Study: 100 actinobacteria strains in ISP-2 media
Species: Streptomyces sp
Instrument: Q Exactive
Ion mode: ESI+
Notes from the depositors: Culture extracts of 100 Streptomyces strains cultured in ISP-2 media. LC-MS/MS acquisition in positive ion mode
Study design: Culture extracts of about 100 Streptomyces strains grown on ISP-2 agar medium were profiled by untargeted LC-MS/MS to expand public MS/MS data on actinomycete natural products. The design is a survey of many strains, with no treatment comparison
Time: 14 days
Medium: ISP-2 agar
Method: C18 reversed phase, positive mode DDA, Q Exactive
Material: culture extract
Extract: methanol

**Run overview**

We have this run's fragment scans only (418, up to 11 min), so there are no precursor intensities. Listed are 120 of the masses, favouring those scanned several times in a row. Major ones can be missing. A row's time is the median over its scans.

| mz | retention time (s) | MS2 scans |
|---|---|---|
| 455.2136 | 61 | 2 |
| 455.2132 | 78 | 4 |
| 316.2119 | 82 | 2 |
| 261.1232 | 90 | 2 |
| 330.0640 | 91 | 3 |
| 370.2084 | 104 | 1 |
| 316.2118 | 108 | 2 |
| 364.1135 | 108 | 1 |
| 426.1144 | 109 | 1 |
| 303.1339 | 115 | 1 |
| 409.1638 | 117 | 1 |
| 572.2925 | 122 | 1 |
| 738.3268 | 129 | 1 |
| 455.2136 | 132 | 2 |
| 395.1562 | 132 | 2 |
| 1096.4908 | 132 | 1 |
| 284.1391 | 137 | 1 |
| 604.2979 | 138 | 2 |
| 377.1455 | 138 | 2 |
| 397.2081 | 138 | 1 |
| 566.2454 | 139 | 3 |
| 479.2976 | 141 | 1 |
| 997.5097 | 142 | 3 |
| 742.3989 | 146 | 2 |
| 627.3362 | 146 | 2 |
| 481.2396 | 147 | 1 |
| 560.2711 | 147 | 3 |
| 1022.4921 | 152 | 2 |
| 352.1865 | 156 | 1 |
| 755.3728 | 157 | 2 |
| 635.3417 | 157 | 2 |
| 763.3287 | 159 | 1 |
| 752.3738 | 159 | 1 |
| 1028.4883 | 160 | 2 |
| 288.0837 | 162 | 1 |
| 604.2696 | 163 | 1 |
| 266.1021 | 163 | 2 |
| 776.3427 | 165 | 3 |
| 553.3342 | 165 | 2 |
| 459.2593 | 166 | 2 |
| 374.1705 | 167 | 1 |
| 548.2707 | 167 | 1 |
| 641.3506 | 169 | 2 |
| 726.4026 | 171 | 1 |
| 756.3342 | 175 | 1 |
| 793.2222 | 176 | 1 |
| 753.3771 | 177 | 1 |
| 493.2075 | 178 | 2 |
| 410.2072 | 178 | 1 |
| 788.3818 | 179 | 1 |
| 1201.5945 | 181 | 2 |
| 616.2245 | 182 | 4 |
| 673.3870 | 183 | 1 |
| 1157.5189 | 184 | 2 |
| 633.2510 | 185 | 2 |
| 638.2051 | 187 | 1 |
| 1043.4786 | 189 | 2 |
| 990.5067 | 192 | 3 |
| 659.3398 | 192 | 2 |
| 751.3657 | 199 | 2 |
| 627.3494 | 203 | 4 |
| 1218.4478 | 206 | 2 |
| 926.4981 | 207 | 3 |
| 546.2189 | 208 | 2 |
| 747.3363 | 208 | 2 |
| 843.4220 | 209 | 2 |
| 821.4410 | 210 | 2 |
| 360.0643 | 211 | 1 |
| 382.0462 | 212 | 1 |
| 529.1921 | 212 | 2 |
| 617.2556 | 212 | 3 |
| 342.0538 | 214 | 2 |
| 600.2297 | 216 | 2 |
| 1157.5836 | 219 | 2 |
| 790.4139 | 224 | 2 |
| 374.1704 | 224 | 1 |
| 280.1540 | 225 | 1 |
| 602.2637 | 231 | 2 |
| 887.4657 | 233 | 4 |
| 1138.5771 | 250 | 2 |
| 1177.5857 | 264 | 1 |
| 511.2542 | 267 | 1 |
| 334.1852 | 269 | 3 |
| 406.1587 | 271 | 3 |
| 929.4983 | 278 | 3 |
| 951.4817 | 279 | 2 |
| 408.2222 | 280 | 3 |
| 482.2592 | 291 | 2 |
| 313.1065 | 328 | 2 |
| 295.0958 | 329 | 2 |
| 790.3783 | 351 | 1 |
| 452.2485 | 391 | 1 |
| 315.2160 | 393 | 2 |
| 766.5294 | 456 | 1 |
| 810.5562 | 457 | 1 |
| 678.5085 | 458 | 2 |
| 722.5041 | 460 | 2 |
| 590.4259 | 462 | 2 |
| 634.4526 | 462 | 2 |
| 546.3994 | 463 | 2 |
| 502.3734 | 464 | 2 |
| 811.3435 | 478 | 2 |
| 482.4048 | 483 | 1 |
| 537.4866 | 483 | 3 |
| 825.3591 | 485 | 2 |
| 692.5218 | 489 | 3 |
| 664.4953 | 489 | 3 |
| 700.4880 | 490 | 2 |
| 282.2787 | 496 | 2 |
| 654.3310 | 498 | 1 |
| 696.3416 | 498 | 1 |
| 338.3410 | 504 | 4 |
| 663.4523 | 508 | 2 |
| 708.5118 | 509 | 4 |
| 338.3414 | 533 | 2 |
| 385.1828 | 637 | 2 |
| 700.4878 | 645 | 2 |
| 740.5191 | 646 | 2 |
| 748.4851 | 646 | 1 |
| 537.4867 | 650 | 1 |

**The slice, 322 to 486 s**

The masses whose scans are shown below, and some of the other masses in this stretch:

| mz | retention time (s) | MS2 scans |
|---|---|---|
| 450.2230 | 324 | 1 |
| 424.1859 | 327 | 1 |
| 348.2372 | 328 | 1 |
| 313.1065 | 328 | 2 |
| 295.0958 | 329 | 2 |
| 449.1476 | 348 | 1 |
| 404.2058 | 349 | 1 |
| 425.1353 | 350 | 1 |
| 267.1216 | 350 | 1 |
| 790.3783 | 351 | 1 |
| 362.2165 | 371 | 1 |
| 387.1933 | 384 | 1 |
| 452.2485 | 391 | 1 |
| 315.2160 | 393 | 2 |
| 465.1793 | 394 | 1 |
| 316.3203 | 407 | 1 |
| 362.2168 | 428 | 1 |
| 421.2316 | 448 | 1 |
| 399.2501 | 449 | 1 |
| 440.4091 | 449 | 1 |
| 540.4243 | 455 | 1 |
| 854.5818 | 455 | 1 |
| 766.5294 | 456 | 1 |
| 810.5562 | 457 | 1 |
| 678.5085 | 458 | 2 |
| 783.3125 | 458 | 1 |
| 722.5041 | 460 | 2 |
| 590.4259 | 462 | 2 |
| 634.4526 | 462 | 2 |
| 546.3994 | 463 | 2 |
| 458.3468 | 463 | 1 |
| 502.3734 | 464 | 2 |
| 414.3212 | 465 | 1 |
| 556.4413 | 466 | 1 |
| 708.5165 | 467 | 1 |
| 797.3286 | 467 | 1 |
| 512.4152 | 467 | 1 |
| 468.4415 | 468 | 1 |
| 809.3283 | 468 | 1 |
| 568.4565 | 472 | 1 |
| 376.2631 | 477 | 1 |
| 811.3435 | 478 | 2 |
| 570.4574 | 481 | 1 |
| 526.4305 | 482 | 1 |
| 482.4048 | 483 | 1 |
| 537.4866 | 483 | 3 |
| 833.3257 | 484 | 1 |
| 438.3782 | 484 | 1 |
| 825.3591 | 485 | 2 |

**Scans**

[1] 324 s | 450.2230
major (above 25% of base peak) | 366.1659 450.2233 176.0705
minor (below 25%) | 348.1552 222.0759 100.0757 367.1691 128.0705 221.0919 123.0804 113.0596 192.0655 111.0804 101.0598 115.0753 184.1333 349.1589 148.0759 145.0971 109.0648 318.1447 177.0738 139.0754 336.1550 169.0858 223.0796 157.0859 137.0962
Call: Formula candidates: C22H32N3O7+, score 0.74. Top candidate: [M+H]+ of C22H31N3O7. If C22H32N3O7+: peaks explained: 366.1659 C17H24N3O6+, 348.1552 C17H22N3O5+, 222.0759 C11H12NO4+, 221.0919 C11H13N2O3+, 192.0655 C10H10NO3+, 176.0705 C10H10NO2+, 128.0705 C6H10NO2+, 123.0804 C8H11O+, 113.0596 C6H9O2+, 111.0804 C7H11O+, 101.0598 C5H9O2+, 100.0757 C5H10NO+.

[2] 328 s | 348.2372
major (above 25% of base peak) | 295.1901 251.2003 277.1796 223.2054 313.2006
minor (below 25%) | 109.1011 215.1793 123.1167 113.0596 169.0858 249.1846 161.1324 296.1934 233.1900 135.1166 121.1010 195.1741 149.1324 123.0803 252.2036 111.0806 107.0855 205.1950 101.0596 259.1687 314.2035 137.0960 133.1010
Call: C17H34NO6+; most likely C17H30O6 as [M+NH4]+. No structure assigned. Estimated probability 0.98.
Annotated peaks: 313.2006 C17H29O5+ (H2O + NH3 lost); 295.1901 C17H27O4+ (2 H2O + NH3 lost); 277.1796 C17H25O3+; 259.1687 C17H23O2+; 251.2003 C16H27O2+; 249.1846 C16H25O2+; 233.1900 C16H25O+; 223.2054 C15H27O+; 215.1793 C16H23+; 205.1950 C15H25+; 195.1741 C13H23O+; 169.0858 C9H13O3+; 161.1324 C12H17+; 149.1324 C11H17+; 137.0960 C9H13O+; 135.1166 C10H15+; 123.1167 C9H15+; 123.0803 C8H11O+; 121.1010 C9H13+; 113.0596 C6H9O2+; 111.0806 C7H11O+; 109.1011 C8H13+; 107.0855 C8H11+; 101.0596 C5H9O2+

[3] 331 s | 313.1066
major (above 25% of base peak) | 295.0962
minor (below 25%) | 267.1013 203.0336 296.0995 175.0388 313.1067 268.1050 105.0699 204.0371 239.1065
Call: C18H17O5+; most likely C18H16O5 as [M+H]+. No structure assigned. Estimated probability 0.82.
Annotated peaks: 313.1067 C18H17O5+ precursor; 295.0962 C18H15O4+ (H2O lost); 267.1013 C17H15O3+ (CH2O2 lost); 203.0336 C11H7O4+; 175.0388 C10H7O3+

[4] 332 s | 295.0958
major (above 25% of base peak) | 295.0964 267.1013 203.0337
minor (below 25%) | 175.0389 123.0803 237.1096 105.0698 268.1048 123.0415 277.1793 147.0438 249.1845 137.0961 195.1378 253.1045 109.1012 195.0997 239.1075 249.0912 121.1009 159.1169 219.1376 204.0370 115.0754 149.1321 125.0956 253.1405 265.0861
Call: Elutes with scan 3, and the two masses fit one molecule, C18H16O5, as [M+H]+ there and [M+H-H2O]+ here. That would make the ion C18H15O4+.
Annotated peaks: 295.0964 C18H15O4+ precursor; 267.1013 C17H15O3+ (CO lost); 249.0912 C17H13O2+ (CH2O2 lost); 239.1075 C16H15O2+ (C2O2 lost); 203.0337 C11H7O4+ (C7H8 lost); 175.0389 C10H7O3+; 147.0438 C9H7O2+; 105.0698 C8H9+

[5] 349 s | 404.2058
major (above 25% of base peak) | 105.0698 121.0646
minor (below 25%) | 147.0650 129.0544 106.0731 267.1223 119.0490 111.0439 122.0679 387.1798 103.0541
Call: C22H30NO6+; most likely C22H26O6 as [M+NH4]+. No structure assigned. Estimated probability 0.96.
Candidates for C22H26O6 [M+NH4]+, with the chance of each: Cc1ccc(C2OC3COC(c4ccc(C)cc4)OC3C(C(O)CO)O2)cc1 0.47; Cc1ccc(C2OCC(C(O)C(O)C3COC(c4ccc(C)cc4)O3)O2)cc1 0.09; Cc1ccccc1C1OC2COC(c3ccccc3C)OC2C(C(O)CO)O1 0.04; Cc1ccc(C2OCC(C3OC(c4ccc(C)cc4)OC3C(O)CO)O2)cc1 0.03; something else 0.37
Annotated peaks: 147.0650 C6H11O4+; 129.0544 C6H9O3+; 121.0646 C8H9O+; 105.0698 C8H9+

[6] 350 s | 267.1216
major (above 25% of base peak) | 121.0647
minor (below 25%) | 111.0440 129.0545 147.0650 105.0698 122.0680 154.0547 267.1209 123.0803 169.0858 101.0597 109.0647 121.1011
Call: Ion formula C14H19O5+; adduct and structure open. Estimated probability 0.99.
Annotated peaks: 267.1209 C14H19O5+ precursor; 147.0650 C6H11O4+; 129.0545 C6H9O3+; 121.0647 C8H9O+; 111.0440 C6H7O2+; 105.0698 C8H9+

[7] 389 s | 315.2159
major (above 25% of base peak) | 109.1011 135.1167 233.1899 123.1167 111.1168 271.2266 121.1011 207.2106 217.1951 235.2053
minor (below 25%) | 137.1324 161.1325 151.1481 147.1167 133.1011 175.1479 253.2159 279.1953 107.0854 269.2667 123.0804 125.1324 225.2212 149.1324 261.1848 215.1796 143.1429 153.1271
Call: C17H31O5+; most likely C17H30O5 as [M+H]+. No structure assigned. Estimated probability 0.82.
Annotated peaks: 279.1953 C17H27O3+ (2 H2O lost); 271.2266 C16H31O3+ (CO2 lost); 261.1848 C17H25O2+ (3 H2O lost); 253.2159 C16H29O2+ (CH2O3 lost); 235.2053 C16H27O+ (CH4O4 lost); 233.1899 C16H25O+; 225.2212 C15H29O+ (C2H2O4 lost); 217.1951 C16H25+; 215.1796 C16H23+; 207.2106 C15H27+; 161.1325 C12H17+; 153.1271 C10H17O+; 151.1481 C11H19+; 149.1324 C11H17+; 147.1167 C11H15+; 143.1429 C9H19O+; 137.1324 C10H17+; 135.1167 C10H15+; 133.1011 C10H13+; 125.1324 C9H17+; 123.1167 C9H15+; 123.0804 C8H11O+; 121.1011 C9H13+; 111.1168 C8H15+; 109.1011 C8H13+; 107.0854 C8H11+

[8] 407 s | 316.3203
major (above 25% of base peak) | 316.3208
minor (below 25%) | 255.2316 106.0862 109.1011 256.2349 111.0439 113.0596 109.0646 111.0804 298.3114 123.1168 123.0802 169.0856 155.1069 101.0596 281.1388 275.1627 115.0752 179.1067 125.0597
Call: Formula candidates: C19H42NO2+, score 0.69. Top candidate: [M+H]+ of C19H41NO2. If C19H42NO2+: fragment formulas: 298.3114 C19H40NO+, 123.1168 C9H15+, 115.0752 C6H11O2+, 111.0804 C7H11O+, 109.1011 C8H13+, 106.0862 C4H12NO2+, 101.0596 C5H9O2+.

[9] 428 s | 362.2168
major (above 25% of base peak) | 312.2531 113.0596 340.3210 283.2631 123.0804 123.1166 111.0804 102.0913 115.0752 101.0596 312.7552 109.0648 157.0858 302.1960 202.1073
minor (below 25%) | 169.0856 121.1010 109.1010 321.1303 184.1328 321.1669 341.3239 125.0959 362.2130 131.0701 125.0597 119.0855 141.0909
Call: Ion formula probably C17H32NO7+. This spectrum alone may not be enough to confirm it. Estimated probability 0.59.
Annotated peaks: 302.1960 C15H28NO5+ (C2H4O2 lost); 202.1073 C9H16NO4+; 184.1328 C10H18NO2+; 169.0856 C9H13O3+; 157.0858 C8H13O3+; 141.0909 C8H13O2+; 131.0701 C6H11O3+; 125.0959 C8H13O+; 125.0597 C7H9O2+; 123.1166 C9H15+; 123.0804 C8H11O+; 121.1010 C9H13+; 119.0855 C9H11+; 115.0752 C6H11O2+; 113.0596 C6H9O2+; 111.0804 C7H11O+; 109.1010 C8H13+; 109.0648 C7H9O+; 101.0596 C5H9O2+

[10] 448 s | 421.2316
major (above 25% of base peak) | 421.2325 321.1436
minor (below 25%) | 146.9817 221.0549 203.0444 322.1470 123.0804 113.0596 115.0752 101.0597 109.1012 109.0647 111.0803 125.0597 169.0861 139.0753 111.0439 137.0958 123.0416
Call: C18H39NaO7P+; most likely C18H39O7P as [M+Na]+. No structure assigned. Estimated probability 0.97. Class: Organic phosphoric acids and derivatives.
Candidates for C18H39O7P [M+Na]+, with the chance of each: Tri(butoxyethyl)phosphate, CCCCOCCOP(=O)(OCCOCCCC)OCCOCCCC 0.17; something else 0.83
Annotated peaks: 421.2325 C18H39NaO7P+ precursor; 321.1436 C12H27NaO6P+; 221.0549 C6H15NaO5P+; 203.0444 C6H13NaO4P+; 146.9817 C2H5NaO4P+; 123.0804 C8H11O+; 115.0752 C6H11O2+; 113.0596 C6H9O2+

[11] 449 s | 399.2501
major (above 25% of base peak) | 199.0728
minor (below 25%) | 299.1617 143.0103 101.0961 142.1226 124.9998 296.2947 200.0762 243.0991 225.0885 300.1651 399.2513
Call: Appears at about the same time as scan 10, and the two masses fit one molecule, C18H39O7P, as [M+Na]+ there and [M+H]+ here. Putatively Tri(butoxyethyl)phosphate (C18H39O7P, [M+H]+): CCCCOCCOP(=O)(OCCOCCCC)OCCOCCCC. Belongs to Organic phosphoric acids and derivatives.
Annotated peaks: 399.2513 C18H40O7P+ precursor; 299.1617 C12H28O6P+; 243.0991 C8H20O6P+; 225.0885 C8H18O5P+; 199.0728 C6H16O5P+; 143.0103 C2H8O5P+; 124.9998 C2H6O4P+

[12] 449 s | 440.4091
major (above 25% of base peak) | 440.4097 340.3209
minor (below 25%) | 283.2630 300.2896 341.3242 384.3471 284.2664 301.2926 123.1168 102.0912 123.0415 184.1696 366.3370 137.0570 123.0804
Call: C27H54NO3+; most likely C27H53NO3 as [M+H]+. No structure assigned. Estimated probability 0.96. Class: Fatty Acyls.
Candidates for C27H53NO3 [M+H]+, with the chance of each: CCCCCCCCCCCCCCCC(=O)OCCN1C(C)(C)CC(O)CC1(C)C (in silico) 0.21; something else 0.79
Annotated peaks: 440.4097 C27H54NO3+ precursor; 340.3209 C21H42NO2+; 300.2896 C18H38NO2+; 283.2630 C18H35O2+

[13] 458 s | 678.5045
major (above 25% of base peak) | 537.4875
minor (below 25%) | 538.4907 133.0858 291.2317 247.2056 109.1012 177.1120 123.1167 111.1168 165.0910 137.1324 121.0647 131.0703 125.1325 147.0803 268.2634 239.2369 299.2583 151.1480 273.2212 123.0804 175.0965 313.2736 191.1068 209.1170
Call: [M+H]+ of PE 31:0, C36H72NO8P (rule-based lipid annotation).
Annotated peaks: 537.4875 C34H65O4+; 291.2317 C19H31O2+; 247.2056 C17H27O+; 123.1167 C9H15+; 109.1012 C8H13+

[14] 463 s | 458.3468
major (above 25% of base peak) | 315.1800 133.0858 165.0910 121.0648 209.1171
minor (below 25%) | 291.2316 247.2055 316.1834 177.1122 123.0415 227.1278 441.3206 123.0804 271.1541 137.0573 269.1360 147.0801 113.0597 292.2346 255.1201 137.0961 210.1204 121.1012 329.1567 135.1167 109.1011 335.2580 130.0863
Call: C25H48NO6+; most likely C25H44O6 as [M+NH4]+. No structure assigned. Estimated probability 0.97. Class: Benzene and substituted derivatives.
Candidates for C25H44O6 [M+NH4]+, with the chance of each: CCCCCCC(C)(C)c1ccc(OCCOCCOCCOCCOCCO)cc1 0.43; CCCCCCCCCc1ccc(OCCOCCOCCOCCOCCO)cc1 0.11; CCCCCC(C)(CC)c1ccc(OCCOCCOCCOCCOCCO)cc1 0.04; CCC(C)CCC(CC)c1ccc(OCCOCCOCCOCCOCCO)cc1 0.04; something else 0.38
Annotated peaks: 441.3206 C25H45O6+ (NH3 lost); 315.1800 C16H27O6+; 271.1541 C14H23O5+; 247.2055 C17H27O+; 227.1278 C12H19O4+; 209.1171 C12H17O3+; 165.0910 C10H13O2+; 147.0801 C10H11O+; 123.0804 C8H11O+; 121.0648 C8H9O+; 113.0597 C6H9O2+

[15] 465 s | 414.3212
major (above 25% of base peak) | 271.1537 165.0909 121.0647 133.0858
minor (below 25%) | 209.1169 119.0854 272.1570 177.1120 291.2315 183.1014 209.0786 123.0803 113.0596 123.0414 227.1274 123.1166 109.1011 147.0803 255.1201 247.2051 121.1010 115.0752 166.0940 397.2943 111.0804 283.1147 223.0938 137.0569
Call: C23H44NO5+; most likely C23H40O5 as [M+NH4]+. No structure assigned. Estimated probability 0.94.
Candidates for C23H40O5 [M+NH4]+, with the chance of each: CCCCCCC(C)(C)c1ccc(OCCOCCOCCOCCO)cc1 0.08; nonoxynol 4, CCCCCCCCCc1ccc(OCCOCCOCCOCCO)cc1 0.06; something else 0.86
Annotated peaks: 271.1537 C14H23O5+; 227.1274 C12H19O4+; 209.1169 C12H17O3+; 183.1014 C10H15O3+; 165.0909 C10H13O2+; 123.1166 C9H15+; 123.0803 C8H11O+; 121.0647 C8H9O+; 119.0854 C9H11+; 113.0596 C6H9O2+

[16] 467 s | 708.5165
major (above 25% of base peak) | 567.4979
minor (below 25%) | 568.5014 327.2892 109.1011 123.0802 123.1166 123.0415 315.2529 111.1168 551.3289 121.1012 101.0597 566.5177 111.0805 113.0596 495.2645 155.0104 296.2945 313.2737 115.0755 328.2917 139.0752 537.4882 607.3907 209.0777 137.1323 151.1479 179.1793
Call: Ion formula C37H75NO9P+; adduct and structure open. Estimated probability 0.99. Class: Glycerophospholipids.
Annotated peaks: 567.4979 C35H67O5+; 327.2892 C20H39O3+; 123.1166 C9H15+; 123.0802 C8H11O+; 109.1011 C8H13+

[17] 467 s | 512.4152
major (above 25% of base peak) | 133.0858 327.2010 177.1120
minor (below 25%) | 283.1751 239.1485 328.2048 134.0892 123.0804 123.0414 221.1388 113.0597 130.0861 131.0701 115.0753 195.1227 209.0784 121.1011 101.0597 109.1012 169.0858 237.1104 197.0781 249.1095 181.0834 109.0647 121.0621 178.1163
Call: C26H58NO8+; most likely C26H54O8 as [M+NH4]+. No structure assigned. Estimated probability 0.96. Class: Organooxygen compounds.
Candidates for C26H54O8 [M+NH4]+, with the chance of each: Dodecylheptaglycol, CCCCCCCCCCCCOCCOCCOCCOCCOCCOCCOCCO 0.38; CCCCCCCCCCC(C)OCCOCCOCCOCCOCCOCCOCCO (in silico) 0.04; CCCCCCCC(CCCC)OCCOCCOCCOCCOCCOCCOCCO 0.04; something else 0.54
Annotated peaks: 327.2010 C14H31O8+; 283.1751 C12H27O7+; 239.1485 C10H23O6+; 177.1120 C8H17O4+; 133.0858 C6H13O3+

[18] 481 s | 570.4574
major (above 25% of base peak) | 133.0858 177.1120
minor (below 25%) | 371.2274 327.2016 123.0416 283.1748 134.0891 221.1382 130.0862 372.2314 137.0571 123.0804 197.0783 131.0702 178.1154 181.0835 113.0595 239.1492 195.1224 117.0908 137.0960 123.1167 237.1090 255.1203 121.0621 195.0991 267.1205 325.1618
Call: C29H64NO9+; most likely C29H60O9 as [M+NH4]+. No structure assigned. Estimated probability 0.92. Class: Organooxygen compounds.
Candidates for C29H60O9 [M+NH4]+, with the chance of each: CCCCCCCCCCCC(C)OCCOCCOCCOCCOCCOCCOCCOCCO 0.27; CCCCCCCCCCCCCOCCOCCOCCOCCOCCOCCOCCOCCO 0.18; something else 0.55
Annotated peaks: 371.2274 C16H35O9+; 327.2016 C14H31O8+; 283.1748 C12H27O7+; 177.1120 C8H17O4+; 133.0858 C6H13O3+

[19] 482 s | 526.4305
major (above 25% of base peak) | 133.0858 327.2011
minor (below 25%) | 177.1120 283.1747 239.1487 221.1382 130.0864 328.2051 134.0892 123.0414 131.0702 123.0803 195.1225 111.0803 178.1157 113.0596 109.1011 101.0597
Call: C27H60NO8+; most likely C27H56O8 as [M+NH4]+. No structure assigned. Estimated probability 0.98. Class: Organooxygen compounds.
Candidates for C27H56O8 [M+NH4]+, with the chance of each: CCCCCCCCCCCCCOCCOCCOCCOCCOCCOCCOCCO 0.17; CCCCCCCCCCCC(C)OCCOCCOCCOCCOCCOCCOCCO (in silico) 0.09; something else 0.74
Annotated peaks: 327.2011 C14H31O8+; 283.1747 C12H27O7+; 239.1487 C10H23O6+

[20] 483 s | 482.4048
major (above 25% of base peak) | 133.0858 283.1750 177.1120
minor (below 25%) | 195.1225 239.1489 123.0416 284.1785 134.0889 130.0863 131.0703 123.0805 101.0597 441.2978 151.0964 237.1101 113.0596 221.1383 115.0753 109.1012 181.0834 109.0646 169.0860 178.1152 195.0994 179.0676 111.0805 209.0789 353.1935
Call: C25H56NO7+; most likely C25H52O7 as [M+NH4]+. No structure assigned. Estimated probability 0.90. Class: Organooxygen compounds.
Candidates for C25H52O7 [M+NH4]+, with the chance of each: CCCCCCCCCCCCCOCCOCCOCCOCCOCCOCCO 0.24; CCCCCCCCCCCC(C)OCCOCCOCCOCCOCCOCCO (in silico) 0.08; something else 0.68
Annotated peaks: 283.1750 C12H27O7+; 239.1489 C10H23O6+; 195.1225 C8H19O5+

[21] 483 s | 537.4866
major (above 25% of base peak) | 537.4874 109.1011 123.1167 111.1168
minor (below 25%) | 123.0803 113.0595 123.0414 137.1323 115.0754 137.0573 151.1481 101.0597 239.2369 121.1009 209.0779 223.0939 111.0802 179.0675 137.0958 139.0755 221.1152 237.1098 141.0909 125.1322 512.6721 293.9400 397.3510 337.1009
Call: Small ions: 151.1481 C11H19+, 137.1323 C10H17+, 125.1322 C9H17+, 123.1167 C9H15+, 121.1009 C9H13+, 115.0754 C6H11O2+, 111.1168 C8H15+, 109.1011 C8H13+. Formula candidates: C34H65O4+, score 0.48.

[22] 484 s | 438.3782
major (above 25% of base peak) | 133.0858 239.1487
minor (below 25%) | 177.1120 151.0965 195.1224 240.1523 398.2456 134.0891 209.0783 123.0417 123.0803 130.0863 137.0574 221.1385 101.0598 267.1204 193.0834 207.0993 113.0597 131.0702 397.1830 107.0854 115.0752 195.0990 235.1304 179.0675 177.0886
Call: C23H52NO6+; most likely C23H48O6 as [M+NH4]+. No structure assigned. Estimated probability 0.92. Class: Organooxygen compounds.
Candidates for C23H48O6 [M+NH4]+, with the chance of each: 2-[2-[2-[2-(2-tridecoxyethoxy)ethoxy]ethoxy]ethoxy]ethanol, CCCCCCCCCCCCCOCCOCCOCCOCCOCCO 0.13; CCCCCCCCCCCC(C)OCCOCCOCCOCCOCCO (in silico) 0.12; something else 0.75
Annotated peaks: 239.1487 C10H23O6+; 195.1224 C8H19O5+; 151.0965 C6H15O4+

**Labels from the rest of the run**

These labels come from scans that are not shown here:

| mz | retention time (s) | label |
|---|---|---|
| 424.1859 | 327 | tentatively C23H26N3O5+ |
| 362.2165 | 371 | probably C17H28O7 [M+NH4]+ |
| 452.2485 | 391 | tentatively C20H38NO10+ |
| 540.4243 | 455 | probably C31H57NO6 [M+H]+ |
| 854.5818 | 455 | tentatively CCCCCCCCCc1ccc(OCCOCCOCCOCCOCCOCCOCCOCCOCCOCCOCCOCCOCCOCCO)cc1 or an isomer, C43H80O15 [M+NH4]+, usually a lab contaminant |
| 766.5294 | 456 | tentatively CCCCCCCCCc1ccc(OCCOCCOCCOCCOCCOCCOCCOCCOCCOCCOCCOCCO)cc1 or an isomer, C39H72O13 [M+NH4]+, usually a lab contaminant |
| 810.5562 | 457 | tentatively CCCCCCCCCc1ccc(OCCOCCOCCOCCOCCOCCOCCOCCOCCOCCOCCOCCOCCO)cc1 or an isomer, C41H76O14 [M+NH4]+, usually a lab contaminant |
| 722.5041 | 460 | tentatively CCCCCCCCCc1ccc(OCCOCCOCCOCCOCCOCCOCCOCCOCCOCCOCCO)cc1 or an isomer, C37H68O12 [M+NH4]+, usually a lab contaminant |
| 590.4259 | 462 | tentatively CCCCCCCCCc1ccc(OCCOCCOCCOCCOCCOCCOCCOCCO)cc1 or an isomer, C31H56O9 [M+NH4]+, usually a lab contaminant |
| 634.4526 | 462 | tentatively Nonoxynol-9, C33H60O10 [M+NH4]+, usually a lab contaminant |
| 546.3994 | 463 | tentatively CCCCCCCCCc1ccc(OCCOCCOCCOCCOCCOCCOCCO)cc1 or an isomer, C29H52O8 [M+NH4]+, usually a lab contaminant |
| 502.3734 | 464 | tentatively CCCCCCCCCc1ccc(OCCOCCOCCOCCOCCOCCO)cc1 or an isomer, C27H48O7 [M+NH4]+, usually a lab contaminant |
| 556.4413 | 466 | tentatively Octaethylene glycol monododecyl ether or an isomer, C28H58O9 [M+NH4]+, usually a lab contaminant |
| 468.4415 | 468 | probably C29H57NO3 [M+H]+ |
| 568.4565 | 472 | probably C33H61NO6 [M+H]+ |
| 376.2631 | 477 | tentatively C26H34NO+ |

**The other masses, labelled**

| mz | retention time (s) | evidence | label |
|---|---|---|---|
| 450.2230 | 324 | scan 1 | unknown |
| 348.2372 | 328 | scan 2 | probably C17H30O6 [M+NH4]+ |
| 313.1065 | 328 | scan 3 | probably C18H16O5 [M+H]+ |
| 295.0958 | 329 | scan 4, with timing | probably [M+H-H2O]+ of the molecule that gives 313.1065 (C18H16O5) |
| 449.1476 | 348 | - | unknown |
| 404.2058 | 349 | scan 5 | probably C22H26O6 [M+NH4]+ |
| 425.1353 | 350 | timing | probably [M+K]+ of the molecule that gives 404.2058 (C22H26O6) |
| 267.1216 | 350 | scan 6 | C14H19O5+ |
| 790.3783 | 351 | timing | probably [2M+NH4]+ of the molecule that gives 404.2058 (C22H26O6) |
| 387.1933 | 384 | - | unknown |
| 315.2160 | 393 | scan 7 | probably C17H30O5 [M+H]+ |
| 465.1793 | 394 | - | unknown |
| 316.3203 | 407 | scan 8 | unknown |
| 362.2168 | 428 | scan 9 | tentatively C17H32NO7+ |
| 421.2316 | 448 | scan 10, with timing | probably [M+Na]+ of the molecule that gives 399.2501 (putatively Tri(butoxyethyl)phosphate), usually a lab contaminant |
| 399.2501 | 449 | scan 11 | putatively Tri(butoxyethyl)phosphate, C18H39O7P [M+H]+, usually a lab contaminant |
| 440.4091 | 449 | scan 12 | probably C27H53NO3 [M+H]+ |
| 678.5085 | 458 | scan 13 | PE 31:0, C36H72NO8P [M+H]+ |
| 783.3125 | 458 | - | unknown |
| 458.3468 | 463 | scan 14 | probably C25H44O6 [M+NH4]+, in a PEG-type series, so probably a contaminant |
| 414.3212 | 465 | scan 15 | probably C23H40O5 [M+NH4]+, in a PEG-type series, so probably a contaminant |
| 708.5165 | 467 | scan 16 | C37H75NO9P+ |
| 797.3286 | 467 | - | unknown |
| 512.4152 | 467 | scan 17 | probably C26H54O8 [M+NH4]+ |
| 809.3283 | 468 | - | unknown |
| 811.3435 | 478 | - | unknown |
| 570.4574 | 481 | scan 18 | probably C29H60O9 [M+NH4]+ |
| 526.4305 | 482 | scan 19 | probably C27H56O8 [M+NH4]+ |
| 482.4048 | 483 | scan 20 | probably C25H52O7 [M+NH4]+ |
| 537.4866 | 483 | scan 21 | unknown |
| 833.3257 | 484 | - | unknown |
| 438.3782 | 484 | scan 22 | probably C23H48O6 [M+NH4]+ |
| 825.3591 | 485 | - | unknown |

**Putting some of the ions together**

- At 328 s, 2 masses probably come from one molecule, C18H16O5: 313.1065 [M+H]+ and 295.0958 [M+H-H2O]+.
- At 349 s, 3 masses probably come from one molecule, C22H26O6: 404.2058 [M+NH4]+, 425.1353 [M+K]+ and 790.3783 [2M+NH4]+.
- At 449 s, 2 masses probably come from one molecule, putatively Tri(butoxyethyl)phosphate (C18H39O7P), usually a lab contaminant: 399.2501 [M+H]+ and 421.2316 [M+Na]+.